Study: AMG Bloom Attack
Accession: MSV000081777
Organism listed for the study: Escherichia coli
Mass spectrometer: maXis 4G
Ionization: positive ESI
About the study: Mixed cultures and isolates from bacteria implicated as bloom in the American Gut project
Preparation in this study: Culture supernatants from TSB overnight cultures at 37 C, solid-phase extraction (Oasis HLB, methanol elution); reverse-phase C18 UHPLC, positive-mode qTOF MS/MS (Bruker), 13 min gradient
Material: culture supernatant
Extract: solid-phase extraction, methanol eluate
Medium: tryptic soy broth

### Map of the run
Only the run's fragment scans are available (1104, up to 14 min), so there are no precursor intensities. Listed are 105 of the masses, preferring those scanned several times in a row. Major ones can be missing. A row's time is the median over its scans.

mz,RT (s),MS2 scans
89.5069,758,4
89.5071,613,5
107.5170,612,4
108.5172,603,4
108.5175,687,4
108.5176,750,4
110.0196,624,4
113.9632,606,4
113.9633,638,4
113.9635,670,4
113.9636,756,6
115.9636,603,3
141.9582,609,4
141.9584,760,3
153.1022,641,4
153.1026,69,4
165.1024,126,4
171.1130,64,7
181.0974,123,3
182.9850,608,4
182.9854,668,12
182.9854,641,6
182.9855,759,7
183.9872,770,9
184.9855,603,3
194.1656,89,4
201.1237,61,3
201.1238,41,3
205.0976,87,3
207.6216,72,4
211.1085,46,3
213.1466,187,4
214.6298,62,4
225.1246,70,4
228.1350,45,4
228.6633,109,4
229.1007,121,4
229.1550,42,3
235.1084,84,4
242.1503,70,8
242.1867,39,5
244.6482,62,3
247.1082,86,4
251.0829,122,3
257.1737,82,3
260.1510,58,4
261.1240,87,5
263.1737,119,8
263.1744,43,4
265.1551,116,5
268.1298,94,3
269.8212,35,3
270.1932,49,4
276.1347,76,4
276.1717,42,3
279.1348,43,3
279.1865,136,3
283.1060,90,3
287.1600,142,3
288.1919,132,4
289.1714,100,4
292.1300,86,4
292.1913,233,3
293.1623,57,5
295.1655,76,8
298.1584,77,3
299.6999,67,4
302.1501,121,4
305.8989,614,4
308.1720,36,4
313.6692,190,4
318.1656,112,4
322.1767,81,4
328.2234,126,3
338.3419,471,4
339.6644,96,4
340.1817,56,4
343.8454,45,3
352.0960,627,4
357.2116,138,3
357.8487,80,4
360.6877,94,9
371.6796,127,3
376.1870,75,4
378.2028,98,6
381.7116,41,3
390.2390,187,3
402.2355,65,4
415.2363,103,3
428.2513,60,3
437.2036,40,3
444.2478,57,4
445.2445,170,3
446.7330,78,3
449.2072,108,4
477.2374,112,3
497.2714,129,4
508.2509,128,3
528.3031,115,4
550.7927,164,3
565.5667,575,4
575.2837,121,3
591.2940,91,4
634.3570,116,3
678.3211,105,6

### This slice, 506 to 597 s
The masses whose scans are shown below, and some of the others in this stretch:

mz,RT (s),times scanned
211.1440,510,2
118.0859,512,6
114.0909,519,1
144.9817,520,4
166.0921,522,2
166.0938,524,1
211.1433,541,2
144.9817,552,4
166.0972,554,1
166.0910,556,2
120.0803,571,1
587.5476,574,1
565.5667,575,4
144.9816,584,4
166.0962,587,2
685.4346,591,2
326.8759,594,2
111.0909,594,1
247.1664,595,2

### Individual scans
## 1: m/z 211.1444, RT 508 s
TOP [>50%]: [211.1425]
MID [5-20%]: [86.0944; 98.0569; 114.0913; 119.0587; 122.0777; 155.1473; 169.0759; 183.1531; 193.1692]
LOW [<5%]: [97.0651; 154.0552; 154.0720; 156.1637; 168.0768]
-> Ion formula probably C11H19N2O2+.

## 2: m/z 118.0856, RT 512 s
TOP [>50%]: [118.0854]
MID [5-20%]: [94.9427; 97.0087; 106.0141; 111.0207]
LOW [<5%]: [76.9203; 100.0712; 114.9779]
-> Ion formula probably C5H12NO2+.

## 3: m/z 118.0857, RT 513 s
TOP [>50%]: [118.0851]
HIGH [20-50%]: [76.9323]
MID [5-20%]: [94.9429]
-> Ion formula C5H12NO2+; adduct and structure open. A better scan would help confirm this.

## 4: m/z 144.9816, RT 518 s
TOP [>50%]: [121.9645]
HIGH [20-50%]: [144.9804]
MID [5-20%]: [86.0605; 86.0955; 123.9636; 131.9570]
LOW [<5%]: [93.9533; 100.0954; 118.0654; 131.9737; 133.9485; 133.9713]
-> Likely inorganic or metal-containing ion. Estimated probability 0.80.

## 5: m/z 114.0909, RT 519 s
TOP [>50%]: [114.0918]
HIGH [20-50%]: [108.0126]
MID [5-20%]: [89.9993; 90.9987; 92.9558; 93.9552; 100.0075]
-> Ion formula C6H12NO+; adduct and structure open. A better scan would help confirm this.

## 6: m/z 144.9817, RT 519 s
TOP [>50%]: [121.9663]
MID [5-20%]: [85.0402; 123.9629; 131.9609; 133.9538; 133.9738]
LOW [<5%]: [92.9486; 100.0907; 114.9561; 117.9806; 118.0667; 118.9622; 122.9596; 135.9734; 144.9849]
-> Likely inorganic or metal-containing ion. Estimated probability 0.80.

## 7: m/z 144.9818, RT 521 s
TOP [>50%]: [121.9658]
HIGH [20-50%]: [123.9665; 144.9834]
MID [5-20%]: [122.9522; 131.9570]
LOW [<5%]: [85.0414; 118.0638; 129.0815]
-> Likely inorganic or metal-containing ion. Estimated probability 0.80.

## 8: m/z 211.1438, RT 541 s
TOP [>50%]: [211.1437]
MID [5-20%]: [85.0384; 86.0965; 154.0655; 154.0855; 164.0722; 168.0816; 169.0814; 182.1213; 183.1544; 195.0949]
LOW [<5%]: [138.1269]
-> Ion formula probably C11H19N2O2+.

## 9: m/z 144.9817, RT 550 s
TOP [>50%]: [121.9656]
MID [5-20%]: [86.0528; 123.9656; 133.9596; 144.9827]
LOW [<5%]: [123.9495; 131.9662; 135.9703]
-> Likely inorganic or metal-containing ion. Estimated probability 0.80.

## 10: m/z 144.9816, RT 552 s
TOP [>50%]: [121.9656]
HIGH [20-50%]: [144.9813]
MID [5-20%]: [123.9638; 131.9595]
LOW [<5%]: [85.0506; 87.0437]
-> Likely inorganic or metal-containing ion. Estimated probability 0.80.

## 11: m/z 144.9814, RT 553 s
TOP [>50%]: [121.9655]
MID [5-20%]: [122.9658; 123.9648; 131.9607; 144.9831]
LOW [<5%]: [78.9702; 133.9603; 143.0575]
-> Likely inorganic or metal-containing ion. Estimated probability 0.80.

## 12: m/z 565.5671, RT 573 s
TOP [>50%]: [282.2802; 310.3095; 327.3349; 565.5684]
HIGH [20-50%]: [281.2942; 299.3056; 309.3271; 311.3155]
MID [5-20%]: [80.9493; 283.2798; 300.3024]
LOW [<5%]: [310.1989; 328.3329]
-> Likely N-[2-(hexadecanoylamino)ethyl]octadecanamide, CCCCCCCCCCCCCCCCCC(=O)NCCNC(=O)CCCCCCCCCCCCCCC or a close isomer (C36H72N2O2, [M+H]+). Estimated probability 0.72.
Fragment ions:
- m/z 565.5684 precursor
- m/z 327.3349 C20H43N2O+
- m/z 310.3095 C20H40NO+
- m/z 309.3271 C20H41N2+
- m/z 299.3056 C18H39N2O+
- m/z 282.2802 C18H36NO+
- m/z 281.2942 C18H37N2+

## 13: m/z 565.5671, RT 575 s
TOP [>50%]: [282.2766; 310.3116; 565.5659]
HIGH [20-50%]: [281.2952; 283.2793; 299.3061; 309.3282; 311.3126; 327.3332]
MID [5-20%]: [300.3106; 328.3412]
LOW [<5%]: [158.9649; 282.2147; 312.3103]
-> Likely N-[2-(hexadecanoylamino)ethyl]octadecanamide, CCCCCCCCCCCCCCCCCC(=O)NCCNC(=O)CCCCCCCCCCCCCCC or a close isomer (C36H72N2O2, [M+H]+). Estimated probability 0.72.
Fragment ions:
- m/z 565.5659 precursor
- m/z 327.3332 C20H43N2O+
- m/z 310.3116 C20H40NO+
- m/z 309.3282 C20H41N2+
- m/z 299.3061 C18H39N2O+
- m/z 282.2766 C18H36NO+
- m/z 281.2952 C18H37N2+

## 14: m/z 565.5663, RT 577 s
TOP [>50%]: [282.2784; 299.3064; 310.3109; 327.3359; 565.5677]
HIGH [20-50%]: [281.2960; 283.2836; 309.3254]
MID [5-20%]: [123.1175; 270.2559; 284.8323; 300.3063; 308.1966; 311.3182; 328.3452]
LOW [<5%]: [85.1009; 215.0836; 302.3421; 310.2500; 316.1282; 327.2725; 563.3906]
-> Likely N-[2-(hexadecanoylamino)ethyl]octadecanamide, CCCCCCCCCCCCCCCCCC(=O)NCCNC(=O)CCCCCCCCCCCCCCC or a close isomer (C36H72N2O2, [M+H]+). Estimated probability 0.71.
Fragment ions:
- m/z 565.5677 precursor
- m/z 327.3359 C20H43N2O+
- m/z 310.3109 C20H40NO+
- m/z 309.3254 C20H41N2+
- m/z 299.3064 C18H39N2O+
- m/z 282.2784 C18H36NO+
- m/z 281.2960 C18H37N2+
- m/z 123.1175 C9H15+

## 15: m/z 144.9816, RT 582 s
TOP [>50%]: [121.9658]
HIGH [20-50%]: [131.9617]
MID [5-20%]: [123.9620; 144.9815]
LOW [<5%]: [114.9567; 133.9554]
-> Likely inorganic or metal-containing ion. Estimated probability 0.80.

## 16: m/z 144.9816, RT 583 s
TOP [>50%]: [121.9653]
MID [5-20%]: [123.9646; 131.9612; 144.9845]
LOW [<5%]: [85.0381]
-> Likely inorganic or metal-containing ion. Estimated probability 0.80.

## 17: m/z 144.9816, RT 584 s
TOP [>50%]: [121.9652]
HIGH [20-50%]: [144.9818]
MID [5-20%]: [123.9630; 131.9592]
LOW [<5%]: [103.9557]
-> Likely inorganic or metal-containing ion. Estimated probability 0.80.

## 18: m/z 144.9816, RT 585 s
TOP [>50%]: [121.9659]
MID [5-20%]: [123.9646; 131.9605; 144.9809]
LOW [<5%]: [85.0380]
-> Likely inorganic or metal-containing ion. Estimated probability 0.80.

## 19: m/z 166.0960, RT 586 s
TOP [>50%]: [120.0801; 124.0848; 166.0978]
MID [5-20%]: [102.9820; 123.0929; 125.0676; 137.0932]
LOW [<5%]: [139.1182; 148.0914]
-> Ion formula C8H12N3O+; adduct and structure open. A better scan would help confirm this.

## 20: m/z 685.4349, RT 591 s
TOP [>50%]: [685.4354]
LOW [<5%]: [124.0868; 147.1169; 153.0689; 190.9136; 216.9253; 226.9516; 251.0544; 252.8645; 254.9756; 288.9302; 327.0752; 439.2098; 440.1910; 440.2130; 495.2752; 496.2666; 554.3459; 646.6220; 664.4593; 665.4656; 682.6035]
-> Ion formula probably C42H63NaO4P+. Another ion of the same compound would help confirm this.

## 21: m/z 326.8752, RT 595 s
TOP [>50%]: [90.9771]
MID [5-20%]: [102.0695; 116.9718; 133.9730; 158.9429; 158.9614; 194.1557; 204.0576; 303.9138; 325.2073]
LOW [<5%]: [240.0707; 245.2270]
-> Likely salt cluster ion: C2H6O6Cl2Na4K+. A better scan would help confirm this. Estimated probability 0.92.

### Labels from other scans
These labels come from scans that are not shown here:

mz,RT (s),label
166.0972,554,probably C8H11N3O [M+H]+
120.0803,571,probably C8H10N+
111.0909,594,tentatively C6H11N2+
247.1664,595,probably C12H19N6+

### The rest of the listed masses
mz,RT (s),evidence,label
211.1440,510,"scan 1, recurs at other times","tentatively C11H19N2O2+ (perhaps background, or a peak's tail)"
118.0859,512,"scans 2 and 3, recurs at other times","tentatively C5H12NO2+ (perhaps background, or a peak's tail)"
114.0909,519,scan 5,probably C6H12NO+
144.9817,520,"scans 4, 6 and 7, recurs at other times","probably an inorganic or metal-containing ion (perhaps background, or a peak's tail)"
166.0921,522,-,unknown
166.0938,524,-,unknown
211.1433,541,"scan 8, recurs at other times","tentatively C11H19N2O2+ (perhaps background, or a peak's tail)"
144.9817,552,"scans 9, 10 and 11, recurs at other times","probably an inorganic or metal-containing ion (perhaps background, or a peak's tail)"
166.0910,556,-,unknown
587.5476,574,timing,"probably [M+Na]+ of the molecule that gives 565.5667 (likely N-[2-(hexadecanoylamino)ethyl]octadecanamide or an isomer), usually a lab contaminant"
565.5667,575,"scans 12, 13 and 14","likely N-[2-(hexadecanoylamino)ethyl]octadecanamide or an isomer, C36H72N2O2 [M+H]+, usually a lab contaminant"
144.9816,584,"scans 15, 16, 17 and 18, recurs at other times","probably an inorganic or metal-containing ion (perhaps background, or a peak's tail)"
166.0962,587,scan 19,probably C8H12N3O+
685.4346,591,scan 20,tentatively C42H63NaO4P+
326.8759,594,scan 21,probably a salt cluster ion

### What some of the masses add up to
- At 575 s, 2 masses probably come from one molecule, likely N-[2-(hexadecanoylamino)ethyl]octadecanamide or an isomer (C36H72N2O2), usually a lab contaminant: 565.5667 [M+H]+ and 587.5476 [M+Na]+.